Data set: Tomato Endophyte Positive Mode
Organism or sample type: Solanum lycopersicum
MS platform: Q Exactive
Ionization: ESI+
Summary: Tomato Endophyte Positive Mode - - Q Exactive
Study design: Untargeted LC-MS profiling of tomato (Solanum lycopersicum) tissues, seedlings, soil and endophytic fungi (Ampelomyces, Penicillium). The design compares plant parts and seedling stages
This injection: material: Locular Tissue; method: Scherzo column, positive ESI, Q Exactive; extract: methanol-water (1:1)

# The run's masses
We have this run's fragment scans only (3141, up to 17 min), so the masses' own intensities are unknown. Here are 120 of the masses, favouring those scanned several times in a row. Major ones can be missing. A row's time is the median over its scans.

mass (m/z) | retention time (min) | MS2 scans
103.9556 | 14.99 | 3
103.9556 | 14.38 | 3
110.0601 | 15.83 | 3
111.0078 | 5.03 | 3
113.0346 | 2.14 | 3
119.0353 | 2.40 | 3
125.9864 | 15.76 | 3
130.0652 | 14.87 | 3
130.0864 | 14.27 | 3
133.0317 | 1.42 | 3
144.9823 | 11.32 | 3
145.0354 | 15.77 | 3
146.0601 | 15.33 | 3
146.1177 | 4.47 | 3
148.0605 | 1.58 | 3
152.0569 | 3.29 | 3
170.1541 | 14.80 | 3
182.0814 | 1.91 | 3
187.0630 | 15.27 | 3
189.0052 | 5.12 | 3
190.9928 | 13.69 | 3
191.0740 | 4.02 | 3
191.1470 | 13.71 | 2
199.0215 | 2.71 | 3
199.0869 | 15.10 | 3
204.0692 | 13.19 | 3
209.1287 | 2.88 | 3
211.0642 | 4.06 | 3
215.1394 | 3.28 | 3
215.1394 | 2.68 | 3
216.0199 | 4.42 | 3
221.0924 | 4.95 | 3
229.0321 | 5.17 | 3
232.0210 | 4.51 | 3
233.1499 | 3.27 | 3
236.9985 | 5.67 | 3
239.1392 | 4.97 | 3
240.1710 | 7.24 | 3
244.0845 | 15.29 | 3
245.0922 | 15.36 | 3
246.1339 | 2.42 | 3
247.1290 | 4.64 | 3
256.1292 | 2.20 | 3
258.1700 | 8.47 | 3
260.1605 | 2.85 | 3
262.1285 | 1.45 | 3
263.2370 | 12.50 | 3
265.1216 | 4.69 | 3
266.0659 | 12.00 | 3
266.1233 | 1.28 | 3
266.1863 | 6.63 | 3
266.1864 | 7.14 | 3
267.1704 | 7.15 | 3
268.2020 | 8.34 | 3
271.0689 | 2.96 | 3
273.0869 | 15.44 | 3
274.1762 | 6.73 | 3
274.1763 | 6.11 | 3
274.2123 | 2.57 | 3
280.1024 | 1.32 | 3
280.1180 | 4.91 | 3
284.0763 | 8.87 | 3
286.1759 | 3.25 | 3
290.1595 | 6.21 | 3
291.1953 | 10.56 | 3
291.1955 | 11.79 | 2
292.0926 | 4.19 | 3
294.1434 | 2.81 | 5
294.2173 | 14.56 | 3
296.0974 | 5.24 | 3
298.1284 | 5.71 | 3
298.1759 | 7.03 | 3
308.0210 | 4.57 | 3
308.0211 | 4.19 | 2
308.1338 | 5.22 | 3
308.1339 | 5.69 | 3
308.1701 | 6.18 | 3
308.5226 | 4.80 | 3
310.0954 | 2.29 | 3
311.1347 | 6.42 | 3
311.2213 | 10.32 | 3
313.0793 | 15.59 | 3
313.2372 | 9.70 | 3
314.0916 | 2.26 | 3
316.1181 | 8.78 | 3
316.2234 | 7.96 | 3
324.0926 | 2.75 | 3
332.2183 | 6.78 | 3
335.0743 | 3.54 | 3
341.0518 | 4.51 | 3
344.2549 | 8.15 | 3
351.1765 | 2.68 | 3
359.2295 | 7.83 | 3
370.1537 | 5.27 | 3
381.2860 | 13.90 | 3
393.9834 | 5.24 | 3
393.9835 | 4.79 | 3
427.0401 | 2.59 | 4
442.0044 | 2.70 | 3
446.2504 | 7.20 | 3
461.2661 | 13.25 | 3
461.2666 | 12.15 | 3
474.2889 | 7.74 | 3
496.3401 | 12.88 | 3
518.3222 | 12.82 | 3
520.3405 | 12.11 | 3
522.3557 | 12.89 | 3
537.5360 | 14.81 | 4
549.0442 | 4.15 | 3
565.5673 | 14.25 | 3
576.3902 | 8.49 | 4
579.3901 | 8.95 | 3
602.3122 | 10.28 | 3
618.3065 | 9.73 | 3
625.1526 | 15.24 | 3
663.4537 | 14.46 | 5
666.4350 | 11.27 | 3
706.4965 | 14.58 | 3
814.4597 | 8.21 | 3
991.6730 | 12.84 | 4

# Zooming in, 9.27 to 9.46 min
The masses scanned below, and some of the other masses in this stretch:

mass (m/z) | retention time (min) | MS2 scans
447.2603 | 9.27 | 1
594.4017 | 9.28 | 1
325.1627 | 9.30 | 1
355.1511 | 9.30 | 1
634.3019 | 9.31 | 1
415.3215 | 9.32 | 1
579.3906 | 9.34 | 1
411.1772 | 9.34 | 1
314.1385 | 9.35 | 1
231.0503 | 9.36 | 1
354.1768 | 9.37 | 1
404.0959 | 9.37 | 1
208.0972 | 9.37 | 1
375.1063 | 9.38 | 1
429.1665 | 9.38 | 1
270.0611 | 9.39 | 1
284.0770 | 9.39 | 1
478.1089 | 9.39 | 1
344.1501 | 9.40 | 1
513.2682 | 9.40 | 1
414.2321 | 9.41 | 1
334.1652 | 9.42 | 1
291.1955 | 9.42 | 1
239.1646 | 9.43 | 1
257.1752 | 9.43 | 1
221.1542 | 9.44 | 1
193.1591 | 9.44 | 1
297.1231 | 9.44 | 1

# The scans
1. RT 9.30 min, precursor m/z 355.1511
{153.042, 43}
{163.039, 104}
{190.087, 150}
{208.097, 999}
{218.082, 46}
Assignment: C16H23N2O7+; most likely C16H22N2O7 as [M+H]+. No structure assigned. (p = 0.99). Class: Carboxylic acids and derivatives.
Candidates for C16H22N2O7 [M+H]+, with the chance of each: CC(C)C(Nc1cc(C(=O)O)ccc1O)C(=O)NC(C(=O)O)C(C)O (in silico): 18%; not listed: 82%

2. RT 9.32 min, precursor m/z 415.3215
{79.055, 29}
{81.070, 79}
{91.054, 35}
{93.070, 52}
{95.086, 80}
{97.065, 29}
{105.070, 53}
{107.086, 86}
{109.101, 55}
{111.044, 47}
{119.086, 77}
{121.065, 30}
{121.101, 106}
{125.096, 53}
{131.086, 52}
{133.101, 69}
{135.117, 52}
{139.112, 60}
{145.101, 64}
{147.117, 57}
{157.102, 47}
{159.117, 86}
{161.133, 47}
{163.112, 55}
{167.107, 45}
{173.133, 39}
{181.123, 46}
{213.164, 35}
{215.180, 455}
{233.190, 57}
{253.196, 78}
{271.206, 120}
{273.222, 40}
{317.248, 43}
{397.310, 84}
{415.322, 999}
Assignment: Composition C27H43O3+; not identified further. (p = 1.00)

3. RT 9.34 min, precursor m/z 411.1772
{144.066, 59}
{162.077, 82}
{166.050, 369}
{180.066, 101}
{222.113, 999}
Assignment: By mass alone: 162.077 C6H12NO4+, 144.066 C6H10NO3+. Candidate ion formulas, none certain: C19H27N2O8+ 0.57. Top candidate: [M+H]+ of C19H26N2O8. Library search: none.

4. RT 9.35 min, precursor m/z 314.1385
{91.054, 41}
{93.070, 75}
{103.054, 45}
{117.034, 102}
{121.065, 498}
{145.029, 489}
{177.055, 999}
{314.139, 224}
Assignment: Putatively feruloyltyramine (C18H19NO4, [M+H]+): COc1cc(C=CC(=O)NCCc2ccc(O)cc2)ccc1O Stereochemistry is not determined.

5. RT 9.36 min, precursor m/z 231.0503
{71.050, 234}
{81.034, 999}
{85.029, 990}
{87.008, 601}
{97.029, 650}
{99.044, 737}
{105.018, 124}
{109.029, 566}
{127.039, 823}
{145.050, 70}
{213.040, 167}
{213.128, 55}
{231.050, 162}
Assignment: Composition C9H11O7+; not identified further. (p = 0.99)

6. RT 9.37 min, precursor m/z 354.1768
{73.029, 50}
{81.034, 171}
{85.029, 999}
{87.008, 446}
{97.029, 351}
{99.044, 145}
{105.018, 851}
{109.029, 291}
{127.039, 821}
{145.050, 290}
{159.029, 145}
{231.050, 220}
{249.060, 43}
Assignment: C14H28NO9+; most likely C14H24O9 as [M+NH4]+. No structure assigned. (p = 1.00). Class: Fatty Acyls.
Candidates for C14H24O9 [M+NH4]+, with the chance of each: CC(C)CCOC1OC(COC(=O)CC(=O)O)C(O)C(O)C1O (in silico): 7%; CCCCCOC1OC(COC(=O)CC(=O)O)C(O)C(O)C1O (in silico): 5%; not listed: 88%

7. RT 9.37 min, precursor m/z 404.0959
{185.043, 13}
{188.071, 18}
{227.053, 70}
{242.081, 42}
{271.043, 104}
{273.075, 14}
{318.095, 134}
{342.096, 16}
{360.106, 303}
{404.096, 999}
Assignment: C17H19NNaO9+; most likely C17H19NO9 as [M+Na]+. No structure assigned. (p = 0.99) Class: Organooxygen compounds.

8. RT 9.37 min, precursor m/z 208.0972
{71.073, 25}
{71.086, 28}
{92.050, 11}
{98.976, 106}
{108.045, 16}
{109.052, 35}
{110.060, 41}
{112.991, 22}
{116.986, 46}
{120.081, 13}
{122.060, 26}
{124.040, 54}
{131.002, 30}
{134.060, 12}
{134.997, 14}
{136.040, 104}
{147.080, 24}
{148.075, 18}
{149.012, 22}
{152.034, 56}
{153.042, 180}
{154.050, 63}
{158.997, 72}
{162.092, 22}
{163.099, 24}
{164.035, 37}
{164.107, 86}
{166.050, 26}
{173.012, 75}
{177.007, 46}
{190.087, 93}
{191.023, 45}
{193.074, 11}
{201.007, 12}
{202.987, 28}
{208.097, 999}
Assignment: Composition C11H14NO3+; not identified further. (p = 1.00).
Candidates for C11H13NO3 [M+H]+, with the chance of each: 2,2-dimethyl-3,4-dihydro-1,4-benzoxazine-7-carboxylic acid, CC1(C)CNc2ccc(C(=O)O)cc2O1: 13%; not listed: 87%

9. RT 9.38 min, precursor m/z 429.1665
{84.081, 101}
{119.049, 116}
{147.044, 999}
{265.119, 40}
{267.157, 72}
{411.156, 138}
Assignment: C22H25N2O7+; most likely C22H24N2O7 as [M+H]+. No structure assigned. (p = 0.92)

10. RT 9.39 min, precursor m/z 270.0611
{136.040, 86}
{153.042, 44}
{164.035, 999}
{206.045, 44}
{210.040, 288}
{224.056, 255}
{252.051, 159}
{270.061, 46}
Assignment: C11H12NO7+; most likely C11H11NO7 as [M+H]+. No structure assigned. (p = 1.00). Class: Carboxylic acids and derivatives.
Candidates for C11H11NO7 [M+H]+, with the chance of each: O=C(O)CC(Nc1cc(C(=O)O)ccc1O)C(=O)O: 49%; not listed: 51%

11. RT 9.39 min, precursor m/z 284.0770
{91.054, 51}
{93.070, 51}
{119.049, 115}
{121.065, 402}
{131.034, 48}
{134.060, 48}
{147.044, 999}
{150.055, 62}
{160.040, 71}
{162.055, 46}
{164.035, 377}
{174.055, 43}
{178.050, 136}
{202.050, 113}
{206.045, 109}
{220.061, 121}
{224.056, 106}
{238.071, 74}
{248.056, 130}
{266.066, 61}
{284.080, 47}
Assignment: C12H14NO7+; most likely C12H13NO7 as [M+H]+. No structure assigned. (p = 0.83)

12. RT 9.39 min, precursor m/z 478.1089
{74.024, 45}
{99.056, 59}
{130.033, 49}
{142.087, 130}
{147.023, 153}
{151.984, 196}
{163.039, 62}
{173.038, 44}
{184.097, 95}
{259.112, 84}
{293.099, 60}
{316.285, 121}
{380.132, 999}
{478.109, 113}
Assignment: Mass differences fit H3PO4 to 380.132. By mass alone: 142.087 C7H12NO2+, 99.056 C4H7N2O+. No confident formula. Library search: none.

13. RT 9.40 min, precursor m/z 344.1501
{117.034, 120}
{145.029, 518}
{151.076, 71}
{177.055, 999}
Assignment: [M+H]+, C19H21NO5, c1(O)ccc(CCN=C(O)C=Cc2ccc(O)c(OC)c2)cc1OC, n-feruloyl-3-methoxytyramine [level 2]. Belongs to Phenylpropanoids and polyketides / Cinnamic acids and derivatives.

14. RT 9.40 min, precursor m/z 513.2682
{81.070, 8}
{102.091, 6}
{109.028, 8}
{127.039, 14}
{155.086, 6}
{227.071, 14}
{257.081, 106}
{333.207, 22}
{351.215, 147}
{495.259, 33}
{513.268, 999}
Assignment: C24H42NaO10+; most likely C24H42O10 as [M+Na]+. No structure assigned. (p = 0.95).
Candidates for C24H42O10 [M+Na]+, with the chance of each: Gliomasolide B, CCCCCC1CCCCCC(OC2OC(CO)C(O)C(O)C2O)CC(O)C(O)C=CC(=O)O1: 28%; not listed: 72%

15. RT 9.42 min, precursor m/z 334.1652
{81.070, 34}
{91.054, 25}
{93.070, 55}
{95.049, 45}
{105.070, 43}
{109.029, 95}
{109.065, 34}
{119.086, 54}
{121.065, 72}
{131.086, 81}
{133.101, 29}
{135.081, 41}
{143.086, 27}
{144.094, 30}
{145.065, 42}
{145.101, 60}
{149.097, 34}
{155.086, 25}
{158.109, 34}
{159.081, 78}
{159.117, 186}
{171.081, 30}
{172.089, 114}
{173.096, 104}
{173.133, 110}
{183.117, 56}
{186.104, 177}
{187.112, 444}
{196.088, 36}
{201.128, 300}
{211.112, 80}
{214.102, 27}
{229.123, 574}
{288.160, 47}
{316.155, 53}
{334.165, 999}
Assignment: Composition C18H24NO5+; not identified further. (p = 1.00) Class: Prenol lipids.

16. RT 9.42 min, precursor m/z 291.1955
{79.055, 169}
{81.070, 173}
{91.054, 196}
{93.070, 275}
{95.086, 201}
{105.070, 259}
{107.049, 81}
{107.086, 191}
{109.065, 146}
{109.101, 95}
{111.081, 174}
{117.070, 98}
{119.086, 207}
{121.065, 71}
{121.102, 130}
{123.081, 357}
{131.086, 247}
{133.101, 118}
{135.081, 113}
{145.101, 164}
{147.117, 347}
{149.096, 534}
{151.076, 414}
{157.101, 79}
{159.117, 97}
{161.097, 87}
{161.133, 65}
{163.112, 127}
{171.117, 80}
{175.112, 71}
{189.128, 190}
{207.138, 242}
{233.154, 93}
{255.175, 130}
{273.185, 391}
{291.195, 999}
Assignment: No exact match. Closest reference: FA 18:4+1O, CCC=CCC1C(=O)C=CC1CCCCCCCC(=O)O ([M+H-H2O]+ 275.2006), shifted by +15.9949 (+O). Ion formula C18H27O3+. Most simply an extra oxygen (hydroxylated or oxidized form), position undetermined. The scaffold is a hypothesis.

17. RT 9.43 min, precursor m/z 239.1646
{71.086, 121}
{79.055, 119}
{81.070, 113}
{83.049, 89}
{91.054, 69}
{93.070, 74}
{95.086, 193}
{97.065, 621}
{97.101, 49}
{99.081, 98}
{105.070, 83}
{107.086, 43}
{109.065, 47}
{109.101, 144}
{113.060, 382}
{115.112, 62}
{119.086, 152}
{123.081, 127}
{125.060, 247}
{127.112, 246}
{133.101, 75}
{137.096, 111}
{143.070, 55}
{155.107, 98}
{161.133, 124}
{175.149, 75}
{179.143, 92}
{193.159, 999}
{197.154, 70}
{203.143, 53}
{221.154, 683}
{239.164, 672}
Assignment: Composition C14H23O3+; not identified further. (p = 1.00)

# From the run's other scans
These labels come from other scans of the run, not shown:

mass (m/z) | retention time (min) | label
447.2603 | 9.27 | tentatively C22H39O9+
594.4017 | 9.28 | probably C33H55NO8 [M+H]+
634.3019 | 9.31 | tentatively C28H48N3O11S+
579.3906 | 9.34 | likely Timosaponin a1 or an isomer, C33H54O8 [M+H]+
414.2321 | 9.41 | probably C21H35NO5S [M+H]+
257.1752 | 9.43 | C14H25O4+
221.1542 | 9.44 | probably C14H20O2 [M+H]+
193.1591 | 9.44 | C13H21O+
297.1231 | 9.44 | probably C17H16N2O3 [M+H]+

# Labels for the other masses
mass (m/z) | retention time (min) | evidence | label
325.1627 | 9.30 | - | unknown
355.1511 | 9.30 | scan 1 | probably C16H22N2O7 [M+H]+
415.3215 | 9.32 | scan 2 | C27H43O3+
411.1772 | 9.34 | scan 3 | unknown
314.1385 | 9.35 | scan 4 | putatively feruloyltyramine, C18H19NO4 [M+H]+
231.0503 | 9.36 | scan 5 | C9H11O7+
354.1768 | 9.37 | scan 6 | probably C14H24O9 [M+NH4]+
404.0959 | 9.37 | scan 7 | probably C17H19NO9 [M+Na]+
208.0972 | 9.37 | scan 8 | C11H14NO3+
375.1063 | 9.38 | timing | probably [M+K]+ of the molecule that gives 354.1768 (C14H24O9)
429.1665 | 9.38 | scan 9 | probably C22H24N2O7 [M+H]+
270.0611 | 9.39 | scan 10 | probably C11H11NO7 [M+H]+
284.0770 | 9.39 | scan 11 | probably C12H13NO7 [M+H]+
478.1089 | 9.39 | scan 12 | unknown
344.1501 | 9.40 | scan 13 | putatively n-feruloyl-3-methoxytyramine, C19H21NO5 [M+H]+
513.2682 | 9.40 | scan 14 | probably C24H42O10 [M+Na]+
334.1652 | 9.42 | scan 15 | C18H24NO5+
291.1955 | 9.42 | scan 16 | C18H27O3+
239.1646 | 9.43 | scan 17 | C14H23O3+

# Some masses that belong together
- At 9.37 min, 2 masses probably come from one molecule, C14H24O9: 354.1768 [M+NH4]+ and 375.1063 [M+K]+.